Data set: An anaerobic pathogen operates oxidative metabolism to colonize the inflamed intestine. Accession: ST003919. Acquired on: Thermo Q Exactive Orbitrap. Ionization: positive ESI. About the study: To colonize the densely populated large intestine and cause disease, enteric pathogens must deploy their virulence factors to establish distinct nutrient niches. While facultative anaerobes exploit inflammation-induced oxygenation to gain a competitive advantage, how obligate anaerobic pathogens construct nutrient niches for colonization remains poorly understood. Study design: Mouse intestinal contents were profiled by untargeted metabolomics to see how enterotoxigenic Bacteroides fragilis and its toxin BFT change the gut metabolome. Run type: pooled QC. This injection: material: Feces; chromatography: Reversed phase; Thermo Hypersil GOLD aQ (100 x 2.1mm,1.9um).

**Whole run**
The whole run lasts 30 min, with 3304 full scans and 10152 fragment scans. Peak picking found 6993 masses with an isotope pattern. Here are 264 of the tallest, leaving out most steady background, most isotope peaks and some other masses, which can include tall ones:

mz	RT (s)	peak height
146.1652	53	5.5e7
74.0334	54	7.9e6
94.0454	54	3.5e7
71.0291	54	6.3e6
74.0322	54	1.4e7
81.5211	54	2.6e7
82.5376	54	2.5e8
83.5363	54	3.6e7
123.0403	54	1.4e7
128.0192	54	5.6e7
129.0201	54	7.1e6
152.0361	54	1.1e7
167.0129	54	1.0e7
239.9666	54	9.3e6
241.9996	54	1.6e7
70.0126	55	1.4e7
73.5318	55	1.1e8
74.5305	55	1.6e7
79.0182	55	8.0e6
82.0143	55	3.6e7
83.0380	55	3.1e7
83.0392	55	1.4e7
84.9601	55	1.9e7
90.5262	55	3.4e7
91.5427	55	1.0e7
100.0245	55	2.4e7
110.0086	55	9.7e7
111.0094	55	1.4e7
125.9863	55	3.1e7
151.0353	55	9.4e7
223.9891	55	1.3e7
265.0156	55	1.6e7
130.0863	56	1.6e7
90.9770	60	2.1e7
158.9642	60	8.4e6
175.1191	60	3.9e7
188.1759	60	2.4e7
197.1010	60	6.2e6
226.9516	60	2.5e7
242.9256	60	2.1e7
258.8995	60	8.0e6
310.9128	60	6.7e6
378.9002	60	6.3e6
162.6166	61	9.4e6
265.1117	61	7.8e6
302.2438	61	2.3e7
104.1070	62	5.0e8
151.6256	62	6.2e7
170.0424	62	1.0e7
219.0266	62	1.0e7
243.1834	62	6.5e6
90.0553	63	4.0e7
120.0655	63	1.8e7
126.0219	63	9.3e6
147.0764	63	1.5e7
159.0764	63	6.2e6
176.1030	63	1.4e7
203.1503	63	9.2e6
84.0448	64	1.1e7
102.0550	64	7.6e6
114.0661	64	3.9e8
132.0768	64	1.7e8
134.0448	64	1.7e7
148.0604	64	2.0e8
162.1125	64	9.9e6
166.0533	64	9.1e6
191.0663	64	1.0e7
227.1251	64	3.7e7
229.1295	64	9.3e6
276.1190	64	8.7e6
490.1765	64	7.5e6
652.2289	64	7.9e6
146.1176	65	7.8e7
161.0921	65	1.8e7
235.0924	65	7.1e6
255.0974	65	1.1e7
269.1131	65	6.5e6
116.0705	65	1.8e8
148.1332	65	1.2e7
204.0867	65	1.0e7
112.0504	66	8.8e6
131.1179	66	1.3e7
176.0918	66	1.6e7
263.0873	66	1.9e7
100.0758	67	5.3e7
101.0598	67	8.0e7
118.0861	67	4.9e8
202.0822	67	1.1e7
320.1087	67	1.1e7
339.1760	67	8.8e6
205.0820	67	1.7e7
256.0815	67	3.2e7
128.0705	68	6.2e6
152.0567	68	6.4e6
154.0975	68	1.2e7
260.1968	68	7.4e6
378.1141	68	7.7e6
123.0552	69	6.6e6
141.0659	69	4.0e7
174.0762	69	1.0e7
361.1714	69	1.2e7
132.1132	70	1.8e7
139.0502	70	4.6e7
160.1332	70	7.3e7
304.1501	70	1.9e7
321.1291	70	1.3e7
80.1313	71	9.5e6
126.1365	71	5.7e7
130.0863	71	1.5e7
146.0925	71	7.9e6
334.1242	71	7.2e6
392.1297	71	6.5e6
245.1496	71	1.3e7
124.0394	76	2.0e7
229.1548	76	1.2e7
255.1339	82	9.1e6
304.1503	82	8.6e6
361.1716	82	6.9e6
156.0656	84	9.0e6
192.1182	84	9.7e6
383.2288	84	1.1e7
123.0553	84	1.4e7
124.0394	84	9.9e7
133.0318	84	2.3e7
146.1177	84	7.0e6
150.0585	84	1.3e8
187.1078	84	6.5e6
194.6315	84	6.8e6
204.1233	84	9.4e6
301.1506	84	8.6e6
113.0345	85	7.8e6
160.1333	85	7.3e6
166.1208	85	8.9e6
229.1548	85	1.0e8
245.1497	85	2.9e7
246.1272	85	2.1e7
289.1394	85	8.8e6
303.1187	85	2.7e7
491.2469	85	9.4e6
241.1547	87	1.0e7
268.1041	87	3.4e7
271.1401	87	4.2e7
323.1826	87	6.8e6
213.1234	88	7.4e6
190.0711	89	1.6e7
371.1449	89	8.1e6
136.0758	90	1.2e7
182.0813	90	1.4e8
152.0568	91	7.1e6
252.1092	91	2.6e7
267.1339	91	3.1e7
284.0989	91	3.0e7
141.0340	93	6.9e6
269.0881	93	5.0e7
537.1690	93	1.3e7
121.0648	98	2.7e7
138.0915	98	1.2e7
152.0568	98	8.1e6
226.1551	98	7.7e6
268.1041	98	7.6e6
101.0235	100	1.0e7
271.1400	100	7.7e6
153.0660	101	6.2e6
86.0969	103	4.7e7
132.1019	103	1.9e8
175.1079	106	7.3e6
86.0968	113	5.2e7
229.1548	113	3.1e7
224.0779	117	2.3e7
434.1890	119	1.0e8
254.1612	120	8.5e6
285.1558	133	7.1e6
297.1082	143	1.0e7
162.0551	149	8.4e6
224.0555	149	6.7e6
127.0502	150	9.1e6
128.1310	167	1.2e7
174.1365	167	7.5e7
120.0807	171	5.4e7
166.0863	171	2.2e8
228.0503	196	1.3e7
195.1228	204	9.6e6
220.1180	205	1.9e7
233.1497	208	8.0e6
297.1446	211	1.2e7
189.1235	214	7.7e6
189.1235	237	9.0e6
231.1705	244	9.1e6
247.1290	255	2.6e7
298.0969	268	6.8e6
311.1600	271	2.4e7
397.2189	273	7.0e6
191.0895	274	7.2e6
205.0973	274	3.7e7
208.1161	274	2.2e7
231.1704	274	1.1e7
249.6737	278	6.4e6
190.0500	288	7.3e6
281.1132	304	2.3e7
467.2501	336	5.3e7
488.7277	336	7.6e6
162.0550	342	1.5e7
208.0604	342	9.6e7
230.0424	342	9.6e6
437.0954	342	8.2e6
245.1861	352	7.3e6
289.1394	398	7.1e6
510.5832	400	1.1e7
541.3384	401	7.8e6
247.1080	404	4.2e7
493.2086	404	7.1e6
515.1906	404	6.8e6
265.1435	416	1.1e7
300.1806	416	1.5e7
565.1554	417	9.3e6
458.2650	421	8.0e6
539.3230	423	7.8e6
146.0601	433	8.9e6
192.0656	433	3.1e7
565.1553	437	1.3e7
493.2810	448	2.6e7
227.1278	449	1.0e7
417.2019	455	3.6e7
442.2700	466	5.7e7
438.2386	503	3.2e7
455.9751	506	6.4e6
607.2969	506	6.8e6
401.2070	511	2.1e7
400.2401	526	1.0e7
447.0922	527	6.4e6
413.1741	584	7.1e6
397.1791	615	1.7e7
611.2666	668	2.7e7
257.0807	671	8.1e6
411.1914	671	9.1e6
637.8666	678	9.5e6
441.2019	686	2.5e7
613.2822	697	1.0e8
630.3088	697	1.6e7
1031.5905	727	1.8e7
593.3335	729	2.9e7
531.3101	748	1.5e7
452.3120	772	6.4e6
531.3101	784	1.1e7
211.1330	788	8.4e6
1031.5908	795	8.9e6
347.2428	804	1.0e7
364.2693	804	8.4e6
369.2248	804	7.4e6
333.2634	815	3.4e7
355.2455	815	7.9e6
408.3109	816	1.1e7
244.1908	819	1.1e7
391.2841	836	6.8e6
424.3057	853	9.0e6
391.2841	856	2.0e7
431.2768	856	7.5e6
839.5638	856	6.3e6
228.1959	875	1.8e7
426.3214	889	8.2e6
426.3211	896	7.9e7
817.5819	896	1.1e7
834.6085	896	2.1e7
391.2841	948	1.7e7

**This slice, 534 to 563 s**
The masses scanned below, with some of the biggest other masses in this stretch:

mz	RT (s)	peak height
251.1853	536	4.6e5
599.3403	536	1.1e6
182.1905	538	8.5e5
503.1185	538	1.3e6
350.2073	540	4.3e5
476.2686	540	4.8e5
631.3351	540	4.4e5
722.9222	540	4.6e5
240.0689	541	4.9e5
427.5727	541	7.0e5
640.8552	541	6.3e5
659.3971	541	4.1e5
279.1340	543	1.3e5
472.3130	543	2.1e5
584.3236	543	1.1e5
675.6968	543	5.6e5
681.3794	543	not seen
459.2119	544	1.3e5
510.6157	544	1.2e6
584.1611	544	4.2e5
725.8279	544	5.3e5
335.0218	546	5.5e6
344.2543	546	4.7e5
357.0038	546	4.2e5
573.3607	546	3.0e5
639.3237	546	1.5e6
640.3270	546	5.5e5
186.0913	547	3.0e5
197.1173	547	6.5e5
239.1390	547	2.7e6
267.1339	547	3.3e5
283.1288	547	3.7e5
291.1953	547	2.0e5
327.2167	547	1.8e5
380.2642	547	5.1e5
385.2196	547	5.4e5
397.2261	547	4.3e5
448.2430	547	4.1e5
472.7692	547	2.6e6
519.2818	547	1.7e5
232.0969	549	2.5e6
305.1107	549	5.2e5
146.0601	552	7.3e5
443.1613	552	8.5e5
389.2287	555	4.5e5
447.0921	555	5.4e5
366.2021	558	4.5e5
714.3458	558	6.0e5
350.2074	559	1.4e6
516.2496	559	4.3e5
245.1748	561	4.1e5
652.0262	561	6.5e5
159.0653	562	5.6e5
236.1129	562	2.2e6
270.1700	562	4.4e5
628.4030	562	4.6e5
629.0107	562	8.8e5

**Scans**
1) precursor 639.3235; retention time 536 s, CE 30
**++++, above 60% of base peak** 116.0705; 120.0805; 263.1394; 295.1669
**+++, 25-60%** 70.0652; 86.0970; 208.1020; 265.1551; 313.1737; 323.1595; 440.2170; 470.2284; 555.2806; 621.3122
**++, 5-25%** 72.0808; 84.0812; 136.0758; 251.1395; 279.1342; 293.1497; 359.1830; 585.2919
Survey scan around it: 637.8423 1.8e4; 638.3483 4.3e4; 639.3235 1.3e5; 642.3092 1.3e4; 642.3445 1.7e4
C30H47N4O11+; most likely C30H46N4O11 as [M+H]+. No structure assigned. Likely class: Carboxylic acids and derivatives.
Annotated peaks:
  70.0652 C4H8N+
  72.0808 C4H10N+
  84.0812 C5H10N+
  86.0970 C5H12N+
  116.0705 C5H10NO2+
  120.0805 C8H10N+
  136.0758 C8H10NO+
  251.1395 C13H19N2O3+
  263.1394 C14H19N2O3+
  265.1551 C14H21N2O3+
  279.1342 C14H19N2O4+
  293.1497 C15H21N2O4+
  323.1595 C16H23N2O5+
  440.2170 C21H32N2O8+•
  585.2919 C30H41N4O8+ (loss of 3 H2O)
  621.3122 C30H45N4O10+ (loss of H2O)
Candidates for C30H46N4O11 [M+H]+, with the chance of each:
  CCC(C)C(NC(=O)C(NCC(=O)C(O)C(O)C(O)CO)C(C)O)C(=O)NC(Cc1ccccc1)C(=O)N1CCCC1C(=O)O (in silico), p=22%
  none of these, p=78%

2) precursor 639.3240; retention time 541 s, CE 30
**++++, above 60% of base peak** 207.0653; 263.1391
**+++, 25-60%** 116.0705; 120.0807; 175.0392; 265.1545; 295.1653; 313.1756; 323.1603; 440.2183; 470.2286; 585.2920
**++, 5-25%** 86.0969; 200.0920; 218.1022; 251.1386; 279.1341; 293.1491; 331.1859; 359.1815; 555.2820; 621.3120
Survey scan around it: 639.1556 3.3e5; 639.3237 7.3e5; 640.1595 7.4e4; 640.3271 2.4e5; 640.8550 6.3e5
C30H47N4O11+; most likely C30H46N4O11 as [M+H]+. No structure assigned. Likely class: Carboxylic acids and derivatives.
Annotated peaks:
  86.0969 C5H12N+
  116.0705 C5H10NO2+
  120.0807 C8H10N+
  175.0392 C10H7O3+
  200.0920 C9H14NO4+
  207.0653 C11H11O4+
  218.1022 C9H16NO5+
  251.1386 C13H19N2O3+
  263.1391 C14H19N2O3+
  265.1545 C14H21N2O3+
  279.1341 C14H19N2O4+
  293.1491 C15H21N2O4+
  295.1653 C15H23N2O4+
  313.1756 C15H25N2O5+
  323.1603 C16H23N2O5+
  331.1859 C15H27N2O6+
  359.1815 C16H27N2O7+
  440.2183 C26H32O6+•
  585.2920 C30H41N4O8+ (loss of 3 H2O)
  621.3120 C30H45N4O10+ (loss of H2O)
Candidates for C30H46N4O11 [M+H]+, with the chance of each:
  CC(C)CC(NC(=O)C(NCC(=O)C(O)C(O)C(O)CO)C(C)O)C(=O)NC(Cc1ccccc1)C(=O)N1CCCC1C(=O)O (in silico), p=21%
  none of these, p=79%

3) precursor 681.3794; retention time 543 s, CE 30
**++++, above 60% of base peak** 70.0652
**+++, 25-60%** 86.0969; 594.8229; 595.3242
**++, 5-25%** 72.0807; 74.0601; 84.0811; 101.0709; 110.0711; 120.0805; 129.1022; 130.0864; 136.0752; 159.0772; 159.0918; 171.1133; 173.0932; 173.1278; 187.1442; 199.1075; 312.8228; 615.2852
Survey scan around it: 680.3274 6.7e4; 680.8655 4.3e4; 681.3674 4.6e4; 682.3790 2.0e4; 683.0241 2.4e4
C30H54N6NaO10+; most likely C30H54N6O10 as [M+Na]+. No structure assigned. Likely class: Carboxylic acids and derivatives. Another ion of the same compound would help confirm this.
Annotated peaks:
  70.0652 C4H8N+
  72.0807 C4H10N+
  74.0601 C3H8NO+
  84.0811 C5H10N+
  86.0969 C5H12N+
  101.0709 C4H9N2O+
  110.0711 C5H8N3+
  120.0805 C8H10N+
  129.1022 C6H13N2O+
  130.0864 C6H12NO2+
  136.0752 C8H10NO+
  159.0918 C10H11N2+
  171.1133 C8H15N2O2+
  173.1278 C8H17N2O2+
  187.1442 C9H19N2O2+
  199.1075 C9H15N2O3+

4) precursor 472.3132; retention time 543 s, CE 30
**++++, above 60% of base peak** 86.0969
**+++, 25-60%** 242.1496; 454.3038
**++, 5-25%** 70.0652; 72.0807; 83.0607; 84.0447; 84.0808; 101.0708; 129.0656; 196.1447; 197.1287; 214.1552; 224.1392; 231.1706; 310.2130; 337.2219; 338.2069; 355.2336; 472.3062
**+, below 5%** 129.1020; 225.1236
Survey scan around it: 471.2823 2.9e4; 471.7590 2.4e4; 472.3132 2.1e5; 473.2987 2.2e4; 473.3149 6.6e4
C22H42N5O6+; most likely C22H41N5O6 as [M+H]+. No structure assigned.
Annotated peaks:
  70.0652 C4H8N+
  72.0807 C4H10N+
  83.0607 C4H7N2+
  84.0447 C4H6NO+
  84.0808 C5H10N+
  86.0969 C5H12N+
  101.0708 C4H9N2O+
  129.0656 C5H9N2O2+
  129.1020 C6H13N2O+
  196.1447 C10H18N3O+
  197.1287 C10H17N2O2+
  214.1552 C10H20N3O2+
  224.1392 C11H18N3O2+
  225.1236 C11H17N2O3+
  231.1706 C11H23N2O3+
  242.1496 C11H20N3O3+
  310.2130 C16H28N3O3+ (loss of C6H14N2O3)
  338.2069 C17H28N3O4+ (loss of C5H14N2O2)
  355.2336 C17H31N4O4+ (loss of C5H11NO2)
  454.3038 C22H40N5O5+ (loss of H2O)

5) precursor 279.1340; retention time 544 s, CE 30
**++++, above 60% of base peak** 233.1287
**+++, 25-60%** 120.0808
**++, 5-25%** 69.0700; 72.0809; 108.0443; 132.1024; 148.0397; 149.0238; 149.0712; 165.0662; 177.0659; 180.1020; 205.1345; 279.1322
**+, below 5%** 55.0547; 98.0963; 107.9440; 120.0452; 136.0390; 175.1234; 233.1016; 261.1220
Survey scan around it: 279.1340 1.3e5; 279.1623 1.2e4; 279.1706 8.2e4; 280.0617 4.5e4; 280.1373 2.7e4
Appears at about the same time as scan 1, which has this ion among its fragments, so it may be a piece broken off in the ion source. From this scan alone: Ion formula C14H19N2O4+; adduct and structure open. Likely class: Carboxylic acids and derivatives.
Annotated peaks:
  69.0700 C5H9+
  72.0809 C4H10N+
  108.0443 C6H6NO+ (loss of C8H13NO3)
  120.0808 C8H10N+ (loss of C6H9NO4)
  132.1024 C6H14NO2+ (loss of C8H5NO2)
  148.0397 C8H6NO2+ (loss of C6H13NO2)
  149.0238 C8H5O3+ (loss of C6H14N2O)
  149.0712 C8H9N2O+ (loss of C6H10O3)
  165.0662 C8H9N2O2+ (loss of C6H10O2)
  177.0659 C9H9N2O2+ (loss of C5H10O2)
  180.1020 C10H14NO2+ (loss of C4H5NO2)
  205.1345 C12H17N2O+ (loss of C2H2O3)
  233.1287 C13H17N2O2+ (loss of CH2O2)
  279.1322 precursor

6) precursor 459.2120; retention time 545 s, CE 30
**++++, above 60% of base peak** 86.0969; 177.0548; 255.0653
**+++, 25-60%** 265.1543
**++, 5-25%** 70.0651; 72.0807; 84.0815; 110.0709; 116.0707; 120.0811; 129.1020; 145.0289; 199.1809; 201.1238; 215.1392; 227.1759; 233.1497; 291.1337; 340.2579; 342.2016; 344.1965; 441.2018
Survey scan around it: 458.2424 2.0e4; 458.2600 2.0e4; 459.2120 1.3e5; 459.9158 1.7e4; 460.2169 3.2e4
Losses from the precursor: H2O to 441.2018. Ranked ion formulas (unconfirmed): C24H31N2O7+, score 0.54. The first would be C24H30N2O7 as [M+H]+. Assuming C24H31N2O7+: fragments: 441.2018 C24H29N2O6+, 291.1337 C15H19N2O4+, 265.1543 C14H21N2O3+, 255.0653 C15H11O4+, 233.1497 C10H21N2O4+, 227.1759 C12H23N2O2+, 215.1392 C10H19N2O3+, 201.1238 C9H17N2O3+, 199.1809 C11H23N2O+, 177.0548 C10H9O3+, 145.0289 C9H5O2+, 129.1020 C6H13N2O+, 120.0811 C8H10N+, 116.0707 C5H10NO2+, 86.0969 C5H12N+, 84.0815 C5H10N+, 72.0807 C4H10N+, 70.0651 C4H8N+. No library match.

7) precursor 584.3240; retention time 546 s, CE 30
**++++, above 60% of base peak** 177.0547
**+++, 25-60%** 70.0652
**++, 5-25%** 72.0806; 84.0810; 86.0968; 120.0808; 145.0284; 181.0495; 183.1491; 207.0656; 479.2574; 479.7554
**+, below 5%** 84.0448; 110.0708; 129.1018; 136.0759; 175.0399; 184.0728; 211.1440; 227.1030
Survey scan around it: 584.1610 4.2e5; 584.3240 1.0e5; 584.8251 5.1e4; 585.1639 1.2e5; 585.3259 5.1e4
Low-mass fragments fit 120.0808 C8H10N+, 86.0968 C5H12N+, 84.0810 C5H10N+, 72.0806 C4H10N+, 70.0652 C4H8N+. Possible markers: 70.0652 (proline immonium). Formula: undetermined. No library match. The spectrum may be mixed.

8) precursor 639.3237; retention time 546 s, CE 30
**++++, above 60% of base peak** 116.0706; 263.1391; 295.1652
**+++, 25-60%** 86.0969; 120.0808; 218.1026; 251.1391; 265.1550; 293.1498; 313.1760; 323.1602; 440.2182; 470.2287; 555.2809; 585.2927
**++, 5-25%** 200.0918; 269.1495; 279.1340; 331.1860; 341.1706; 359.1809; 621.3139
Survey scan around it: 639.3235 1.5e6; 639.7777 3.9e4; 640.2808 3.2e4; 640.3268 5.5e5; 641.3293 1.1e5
C30H47N4O11+; most likely C30H46N4O11 as [M+H]+. No structure assigned. Likely class: Carboxylic acids and derivatives.
Annotated peaks:
  86.0969 C5H12N+
  116.0706 C5H10NO2+
  120.0808 C8H10N+
  200.0918 C9H14NO4+
  218.1026 C9H16NO5+
  251.1391 C13H19N2O3+
  263.1391 C14H19N2O3+
  265.1550 C14H21N2O3+
  269.1495 C13H21N2O4+
  279.1340 C14H19N2O4+
  293.1498 C15H21N2O4+
  295.1652 C15H23N2O4+
  313.1760 C15H25N2O5+
  323.1602 C16H23N2O5+
  331.1860 C15H27N2O6+
  341.1706 C16H25N2O6+
  359.1809 C16H27N2O7+
  585.2927 C30H41N4O8+ (loss of 3 H2O)
  621.3139 C30H45N4O10+ (loss of H2O)
Candidates for C30H46N4O11 [M+H]+, with the chance of each:
  CC(C)CC(NC(=O)C(NCC(=O)C(O)C(O)C(O)CO)C(C)O)C(=O)NC(Cc1ccccc1)C(=O)N1CCCC1C(=O)O (in silico), p=18%
  none of these, p=82%

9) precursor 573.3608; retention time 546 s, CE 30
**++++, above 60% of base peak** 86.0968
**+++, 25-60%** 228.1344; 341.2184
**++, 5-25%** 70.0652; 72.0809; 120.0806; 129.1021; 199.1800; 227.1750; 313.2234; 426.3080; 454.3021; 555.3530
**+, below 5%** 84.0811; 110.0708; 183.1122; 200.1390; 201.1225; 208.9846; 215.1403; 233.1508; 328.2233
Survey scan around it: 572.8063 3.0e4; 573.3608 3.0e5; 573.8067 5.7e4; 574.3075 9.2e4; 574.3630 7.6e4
C26H49N6O8+; most likely C26H48N6O8 as [M+H]+. No structure assigned.
Annotated peaks:
  70.0652 C4H8N+
  72.0809 C4H10N+
  86.0968 C5H12N+
  120.0806 C8H10N+
  129.1021 C6H13N2O+
  199.1800 C11H23N2O+
  200.1390 C9H18N3O2+
  227.1750 C12H23N2O2+
  228.1344 C10H18N3O3+
  313.2234 C15H29N4O3+
  426.3080 C21H40N5O4+ (loss of C5H9NO4)
  454.3021 C22H40N5O5+ (loss of C4H9NO3)

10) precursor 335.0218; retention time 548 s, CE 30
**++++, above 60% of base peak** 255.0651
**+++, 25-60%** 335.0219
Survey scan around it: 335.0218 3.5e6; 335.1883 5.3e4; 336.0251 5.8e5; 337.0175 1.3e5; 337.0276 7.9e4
C15H11O7S+; most likely C15H10O7S as [M+H]+. No structure assigned. This scan alone may not settle the call.
Annotated peaks:
  255.0651 C15H11O4+ (loss of SO3)
  335.0219 precursor
Candidates for C15H10O7S [M+H]+, with the chance of each:
  Daidzein 4'-sulfate, O=c1c(-c2ccc(OS(=O)(=O)O)cc2)coc2cc(O)ccc12, p=17%
  [3-(4-hydroxyphenyl)-4-oxochromen-7-yl] hydrogen sulfate, O=c1c(-c2ccc(O)cc2)coc2cc(OS(=O)(=O)O)ccc12, p=6%
  none of these, p=77%

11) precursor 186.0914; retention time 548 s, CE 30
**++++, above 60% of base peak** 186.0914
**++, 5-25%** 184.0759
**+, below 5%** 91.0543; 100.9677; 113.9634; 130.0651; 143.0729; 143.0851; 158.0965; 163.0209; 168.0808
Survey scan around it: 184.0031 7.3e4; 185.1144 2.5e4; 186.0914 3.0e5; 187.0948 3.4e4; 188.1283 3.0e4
Precursor ion composition C12H12NO+; no structure assigned.
Annotated peaks:
  91.0543 C7H7+ (loss of C5H5NO)
  130.0651 C9H8N+ (loss of C3H4O)
  143.0729 C10H9N+•
  143.0851 C11H11+ (loss of HNCO)
  158.0965 C11H12N+ (loss of CO)
  168.0808 C12H10N+ (loss of H2O)
  186.0914 precursor

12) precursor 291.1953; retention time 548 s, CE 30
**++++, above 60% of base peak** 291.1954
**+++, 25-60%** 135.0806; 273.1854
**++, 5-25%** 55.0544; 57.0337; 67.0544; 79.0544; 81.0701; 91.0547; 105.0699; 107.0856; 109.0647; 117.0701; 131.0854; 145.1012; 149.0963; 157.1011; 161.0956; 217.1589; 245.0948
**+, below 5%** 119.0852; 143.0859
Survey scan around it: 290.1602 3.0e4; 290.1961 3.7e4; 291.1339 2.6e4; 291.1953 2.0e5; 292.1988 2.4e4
Ion formula C18H27O3+; adduct and structure open.
Annotated peaks:
  55.0544 C4H7+
  57.0337 C3H5O+
  67.0544 C5H7+
  79.0544 C6H7+
  81.0701 C6H9+
  91.0547 C7H7+
  105.0699 C8H9+ (loss of C10H18O3)
  107.0856 C8H11+ (loss of C10H16O3)
  109.0647 C7H9O+ (loss of C11H18O2)
  117.0701 C9H9+ (loss of C9H18O3)
  119.0852 C9H11+ (loss of C9H16O3)
  131.0854 C10H11+ (loss of C8H16O3)
  135.0806 C9H11O+ (loss of C9H16O2)
  143.0859 C11H11+ (loss of C7H16O3)
  145.1012 C11H13+ (loss of C7H14O3)
  149.0963 C10H13O+ (loss of C8H14O2)
  157.1011 C12H13+ (loss of C6H14O3)
  161.0956 C11H13O+ (loss of C7H14O2)
  217.1589 C15H21O+ (loss of C3H6O2)
  273.1854 C18H25O2+ (loss of H2O)
  291.1954 precursor

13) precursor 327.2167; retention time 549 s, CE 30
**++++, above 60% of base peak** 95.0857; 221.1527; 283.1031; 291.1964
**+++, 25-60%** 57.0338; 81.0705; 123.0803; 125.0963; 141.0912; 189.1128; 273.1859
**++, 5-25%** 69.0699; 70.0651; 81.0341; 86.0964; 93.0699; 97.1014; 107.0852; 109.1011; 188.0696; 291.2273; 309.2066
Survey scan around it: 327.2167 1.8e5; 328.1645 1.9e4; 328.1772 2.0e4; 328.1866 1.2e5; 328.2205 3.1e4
Losses from the precursor: H2O to 309.2066, 2 H2O to 291.1964, 3 H2O to 273.1859. Low-mass fragments fit 141.0912 C8H13O2+, 125.0963 C8H13O+, 123.0803 C8H11O+, 109.1011 C8H13+, 107.0852 C8H11+, 97.1014 C7H13+, 95.0857 C7H11+, 93.0699 C7H9+, 86.0964 C5H12N+, 70.0651 C4H8N+, 69.0699 C5H9+, 57.0338 C3H5O+. Possible markers: 86.0964 (leucine or isoleucine immonium), 70.0651 (proline immonium). Formula: undetermined. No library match.

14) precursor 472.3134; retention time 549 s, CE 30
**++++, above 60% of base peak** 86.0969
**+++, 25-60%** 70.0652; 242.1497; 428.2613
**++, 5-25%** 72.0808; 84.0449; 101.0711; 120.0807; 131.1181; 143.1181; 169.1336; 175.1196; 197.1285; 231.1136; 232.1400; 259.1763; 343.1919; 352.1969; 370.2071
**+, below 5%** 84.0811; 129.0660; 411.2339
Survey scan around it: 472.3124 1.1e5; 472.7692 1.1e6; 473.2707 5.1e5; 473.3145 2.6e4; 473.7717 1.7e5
C22H42N5O6+; most likely C22H41N5O6 as [M+H]+. No structure assigned.
Annotated peaks:
  70.0652 C4H8N+
  72.0808 C4H10N+
  84.0449 C4H6NO+
  84.0811 C5H10N+
  86.0969 C5H12N+
  101.0711 C4H9N2O+
  120.0807 C8H10N+
  129.0660 C5H9N2O2+
  131.1181 C6H15N2O+
  143.1181 C7H15N2O+
  169.1336 C9H17N2O+
  175.1196 C6H15N4O2+
  197.1285 C10H17N2O2+
  231.1136 C13H15N2O2+
  232.1400 C8H18N5O3+
  242.1497 C11H20N3O3+
  259.1763 C11H23N4O3+

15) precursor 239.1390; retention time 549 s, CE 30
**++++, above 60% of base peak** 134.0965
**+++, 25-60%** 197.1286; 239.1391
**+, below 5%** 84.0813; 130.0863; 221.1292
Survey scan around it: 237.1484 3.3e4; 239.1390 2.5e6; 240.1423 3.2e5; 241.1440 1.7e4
Ion formula C12H19N2O3+; adduct and structure open. Likely class: Carboxylic acids and derivatives.
Annotated peaks:
  84.0813 C5H10N+ (loss of C7H9NO3)
  130.0863 C6H12NO2+ (loss of C6H7NO)
  134.0965 C9H12N+ (loss of C3H7NO3)
  197.1286 C10H17N2O2+ (loss of C2H2O)
  239.1391 precursor

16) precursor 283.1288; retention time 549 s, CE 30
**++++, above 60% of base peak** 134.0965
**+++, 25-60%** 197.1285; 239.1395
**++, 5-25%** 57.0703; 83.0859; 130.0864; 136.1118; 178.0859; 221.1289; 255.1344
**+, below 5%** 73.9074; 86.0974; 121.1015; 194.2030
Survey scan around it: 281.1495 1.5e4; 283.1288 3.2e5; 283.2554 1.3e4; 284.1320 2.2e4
Best ion formula, uncertain: C13H19N2O5+. Likely class: Carboxylic acids and derivatives.
Annotated peaks:
  57.0703 C4H9+
  83.0859 C6H11+
  86.0974 C5H12N+ (loss of C8H7NO5)
  121.1015 C9H13+ (loss of C4H6N2O5)
  130.0864 C6H12NO2+ (loss of C7H7NO3)
  134.0965 C9H12N+ (loss of C4H7NO5)
  136.1118 C9H14N+ (loss of C4H5NO5)
  178.0859 C10H12NO2+ (loss of C3H7NO3)
  197.1285 C10H17N2O2+ (loss of C3H2O3)
  221.1289 C12H17N2O2+ (loss of CH2O3)
  239.1395 C12H19N2O3+ (loss of CO2)
  255.1344 C12H19N2O4+ (loss of CO)

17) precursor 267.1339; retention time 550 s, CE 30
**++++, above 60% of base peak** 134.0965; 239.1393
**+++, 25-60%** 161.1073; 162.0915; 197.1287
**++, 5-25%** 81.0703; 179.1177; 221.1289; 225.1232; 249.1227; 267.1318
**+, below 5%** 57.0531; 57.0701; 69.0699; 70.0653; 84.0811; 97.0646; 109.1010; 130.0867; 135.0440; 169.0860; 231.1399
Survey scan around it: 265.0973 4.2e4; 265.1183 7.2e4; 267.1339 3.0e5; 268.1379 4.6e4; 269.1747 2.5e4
C13H19N2O4+; most likely C13H18N2O4 as [M+H]+. No structure assigned. Likely class: Carboxylic acids and derivatives.
Annotated peaks:
  57.0701 C4H9+
  81.0703 C6H9+ (loss of C7H10N2O4)
  134.0965 C9H12N+ (loss of C4H7NO4)
  161.1073 C10H13N2+ (loss of C3H6O4)
  162.0915 C10H12NO+ (loss of C3H7NO3)
  169.0860 C9H13O3+ (loss of C4H6N2O)
  179.1177 C10H15N2O+ (loss of C3H4O3)
  197.1287 C10H17N2O2+ (loss of C3H2O2)
  221.1289 C12H17N2O2+ (loss of CH2O2)
  225.1232 C11H17N2O3+ (loss of C2H2O)
  239.1393 C12H19N2O3+ (loss of CO)
  249.1227 C13H17N2O3+ (loss of H2O)
  267.1318 precursor
Candidates for C13H18N2O4 [M+H]+, with the chance of each:
  CC(=O)NC(CCCCn1cccc1C=O)C(=O)O (in silico), p=19%
  none of these, p=81%

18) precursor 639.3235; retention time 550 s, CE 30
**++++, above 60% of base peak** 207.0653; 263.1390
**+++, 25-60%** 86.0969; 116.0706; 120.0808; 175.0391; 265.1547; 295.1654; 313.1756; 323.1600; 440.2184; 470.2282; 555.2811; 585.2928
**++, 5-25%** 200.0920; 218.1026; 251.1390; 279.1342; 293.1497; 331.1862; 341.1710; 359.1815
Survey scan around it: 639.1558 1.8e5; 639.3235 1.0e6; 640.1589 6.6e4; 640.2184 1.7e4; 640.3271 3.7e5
C30H47N4O11+; most likely C30H46N4O11 as [M+H]+. No structure assigned.
Annotated peaks:
  86.0969 C5H12N+
  116.0706 C5H10NO2+
  120.0808 C8H10N+
  175.0391 C10H7O3+
  200.0920 C9H14NO4+
  207.0653 C11H11O4+
  218.1026 C9H16NO5+
  251.1390 C13H19N2O3+
  263.1390 C14H19N2O3+
  265.1547 C14H21N2O3+
  279.1342 C14H19N2O4+
  293.1497 C15H21N2O4+
  295.1654 C15H23N2O4+
  313.1756 C15H25N2O5+
  323.1600 C16H23N2O5+
  331.1862 C15H27N2O6+
  341.1710 C16H25N2O6+
  359.1815 C16H27N2O7+
  440.2184 C26H32O6+•
  585.2928 C30H41N4O8+ (loss of 3 H2O)
Candidates for C30H46N4O11 [M+H]+, with the chance of each:
  CC(C)CC(NC(=O)C(NCC(=O)C(O)C(O)C(O)CO)C(C)O)C(=O)NC(Cc1ccccc1)C(=O)N1CCCC1C(=O)O (in silico), p=18%
  none of these, p=82%

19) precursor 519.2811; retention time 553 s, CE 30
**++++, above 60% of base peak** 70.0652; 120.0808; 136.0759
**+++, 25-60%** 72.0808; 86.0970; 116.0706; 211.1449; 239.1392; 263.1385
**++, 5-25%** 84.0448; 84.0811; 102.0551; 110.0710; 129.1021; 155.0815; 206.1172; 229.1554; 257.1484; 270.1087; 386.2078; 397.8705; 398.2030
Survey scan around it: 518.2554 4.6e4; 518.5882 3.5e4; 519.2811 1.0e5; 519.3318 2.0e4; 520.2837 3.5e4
C26H39N4O7+; most likely C26H38N4O7 as [M+H]+. No structure assigned.
Annotated peaks:
  70.0652 C4H8N+
  72.0808 C4H10N+
  84.0448 C4H6NO+
  84.0811 C5H10N+
  86.0970 C5H12N+
  102.0551 C4H8NO2+
  110.0710 C5H8N3+
  116.0706 C5H10NO2+
  120.0808 C8H10N+
  129.1021 C6H13N2O+
  136.0759 C8H10NO+
  155.0815 C7H11N2O2+
  206.1172 C12H16NO2+
  211.1449 C11H19N2O2+
  229.1554 C11H21N2O3+
  239.1392 C12H19N2O3+
  263.1385 C14H19N2O3+
  270.1087 C11H16N3O5+
  386.2078 C21H28N3O4+ (loss of C5H11NO3)

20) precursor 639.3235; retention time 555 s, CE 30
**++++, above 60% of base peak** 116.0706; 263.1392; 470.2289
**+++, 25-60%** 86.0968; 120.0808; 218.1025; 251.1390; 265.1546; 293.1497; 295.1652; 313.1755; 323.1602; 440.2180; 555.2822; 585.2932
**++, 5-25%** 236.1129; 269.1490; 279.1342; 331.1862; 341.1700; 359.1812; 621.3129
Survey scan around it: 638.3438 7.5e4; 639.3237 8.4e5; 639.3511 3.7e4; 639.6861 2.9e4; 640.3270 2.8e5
C30H47N4O11+; most likely C30H46N4O11 as [M+H]+. No structure assigned. Likely class: Carboxylic acids and derivatives.
Annotated peaks:
  86.0968 C5H12N+
  116.0706 C5H10NO2+
  120.0808 C8H10N+
  218.1025 C9H16NO5+
  236.1129 C9H18NO6+
  251.1390 C13H19N2O3+
  263.1392 C14H19N2O3+
  265.1546 C14H21N2O3+
  269.1490 C13H21N2O4+
  279.1342 C14H19N2O4+
  293.1497 C15H21N2O4+
  295.1652 C15H23N2O4+
  313.1755 C15H25N2O5+
  323.1602 C16H23N2O5+
  331.1862 C15H27N2O6+
  341.1700 C16H25N2O6+
  359.1812 C16H27N2O7+
  470.2289 C27H34O7+•
  585.2932 C30H41N4O8+ (loss of 3 H2O)
  621.3129 C30H45N4O10+ (loss of H2O)
Candidates for C30H46N4O11 [M+H]+, with the chance of each:
  CCC(C)C(NC(=O)C(NCC(=O)C(O)C(O)C(O)CO)C(C)O)C(=O)NC(Cc1ccccc1)C(=O)N1CCCC1C(=O)O (in silico), p=22%
  none of these, p=78%

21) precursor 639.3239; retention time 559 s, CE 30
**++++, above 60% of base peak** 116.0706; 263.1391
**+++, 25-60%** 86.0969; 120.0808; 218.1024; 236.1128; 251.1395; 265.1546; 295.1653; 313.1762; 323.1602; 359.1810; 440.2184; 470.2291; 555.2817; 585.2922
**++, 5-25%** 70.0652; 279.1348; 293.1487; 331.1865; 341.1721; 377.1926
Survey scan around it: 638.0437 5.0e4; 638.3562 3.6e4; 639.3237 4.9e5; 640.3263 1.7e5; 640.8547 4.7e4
C30H47N4O11+; most likely C30H46N4O11 as [M+H]+. No structure assigned. Likely class: Carboxylic acids and derivatives.
Annotated peaks:
  70.0652 C4H8N+
  86.0969 C5H12N+
  116.0706 C5H10NO2+
  120.0808 C8H10N+
  218.1024 C9H16NO5+
  236.1128 C9H18NO6+
  251.1395 C13H19N2O3+
  263.1391 C14H19N2O3+
  265.1546 C14H21N2O3+
  279.1348 C14H19N2O4+
  295.1653 C15H23N2O4+
  313.1762 C15H25N2O5+
  323.1602 C16H23N2O5+
  331.1865 C15H27N2O6+
  341.1721 C16H25N2O6+
  359.1810 C16H27N2O7+
  377.1926 C16H29N2O8+
  440.2184 C26H32O6+•
  470.2291 C27H34O7+•
  585.2922 C30H41N4O8+ (loss of 3 H2O)
Candidates for C30H46N4O11 [M+H]+, with the chance of each:
  CCC(C)C(NC(=O)C(NCC(=O)C(O)C(O)C(O)CO)C(C)O)C(=O)NC(Cc1ccccc1)C(=O)N1CCCC1C(=O)O (in silico), p=22%
  none of these, p=78%

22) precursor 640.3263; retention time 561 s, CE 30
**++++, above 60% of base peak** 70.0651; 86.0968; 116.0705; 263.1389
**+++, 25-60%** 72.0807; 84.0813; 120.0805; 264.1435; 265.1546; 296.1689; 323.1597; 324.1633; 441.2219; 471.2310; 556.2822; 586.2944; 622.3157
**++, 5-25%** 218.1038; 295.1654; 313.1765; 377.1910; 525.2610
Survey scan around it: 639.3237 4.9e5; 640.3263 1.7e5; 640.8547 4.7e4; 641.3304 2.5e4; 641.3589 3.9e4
C30H47N4O11+; most likely C30H46N4O11 as [M+H]+. No structure assigned. The selected precursor is its M+1 isotope peak.

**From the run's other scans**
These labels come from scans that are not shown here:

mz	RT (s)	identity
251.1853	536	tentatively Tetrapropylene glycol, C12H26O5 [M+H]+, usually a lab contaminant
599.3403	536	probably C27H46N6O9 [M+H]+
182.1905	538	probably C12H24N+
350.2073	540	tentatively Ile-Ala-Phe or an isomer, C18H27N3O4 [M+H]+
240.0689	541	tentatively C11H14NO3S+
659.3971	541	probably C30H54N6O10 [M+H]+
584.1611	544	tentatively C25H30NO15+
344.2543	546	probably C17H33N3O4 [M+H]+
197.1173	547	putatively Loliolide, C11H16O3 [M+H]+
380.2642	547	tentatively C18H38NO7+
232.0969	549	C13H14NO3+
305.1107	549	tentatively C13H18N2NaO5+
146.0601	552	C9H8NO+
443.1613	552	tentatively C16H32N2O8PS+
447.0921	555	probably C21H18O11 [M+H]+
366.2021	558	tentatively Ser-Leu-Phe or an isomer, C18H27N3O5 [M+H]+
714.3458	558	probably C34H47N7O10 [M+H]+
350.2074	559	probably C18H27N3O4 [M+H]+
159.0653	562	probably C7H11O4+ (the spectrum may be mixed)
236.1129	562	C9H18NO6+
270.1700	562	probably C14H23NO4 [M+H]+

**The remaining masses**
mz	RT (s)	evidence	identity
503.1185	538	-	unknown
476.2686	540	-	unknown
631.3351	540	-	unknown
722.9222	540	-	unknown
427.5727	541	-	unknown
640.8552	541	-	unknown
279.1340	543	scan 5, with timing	C14H19N2O4+, probably an in-source fragment of the molecule that gives 639.3237 (C30H46N4O11)
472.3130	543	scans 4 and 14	probably C22H41N5O6 [M+H]+
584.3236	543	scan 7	unknown
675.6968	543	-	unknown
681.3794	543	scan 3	probably C30H54N6O10 [M+Na]+ (not in the survey scan, so doubtful)
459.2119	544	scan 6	unknown
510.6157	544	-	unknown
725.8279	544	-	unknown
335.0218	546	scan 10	probably C15H10O7S [M+H]+
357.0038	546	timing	probably [M+Na]+ of the molecule that gives 335.0218 (C15H10O7S)
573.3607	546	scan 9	probably C26H48N6O8 [M+H]+
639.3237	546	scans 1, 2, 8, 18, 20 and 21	probably C30H46N4O11 [M+H]+
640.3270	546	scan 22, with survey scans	probably an isotope peak of 639.3237
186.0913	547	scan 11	C12H12NO+
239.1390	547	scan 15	C12H19N2O3+
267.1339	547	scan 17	probably C13H18N2O4 [M+H]+
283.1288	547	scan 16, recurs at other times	tentatively C13H19N2O5+ (perhaps background, or a peak's tail)
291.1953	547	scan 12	C18H27O3+
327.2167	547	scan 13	unknown
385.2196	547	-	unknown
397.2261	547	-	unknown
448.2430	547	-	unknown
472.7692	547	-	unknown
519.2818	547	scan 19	probably C26H38N4O7 [M+H]+
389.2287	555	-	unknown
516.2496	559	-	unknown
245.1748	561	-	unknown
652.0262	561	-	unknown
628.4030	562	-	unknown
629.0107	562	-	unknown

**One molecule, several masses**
- At 546 s, 2 masses probably come from one molecule, C15H10O7S: 335.0218 [M+H]+ and 357.0038 [M+Na]+.
- At 546 s, 2 masses probably come from one molecule, C30H46N4O11: 639.3237 [M+H]+ and 279.1340 fragment.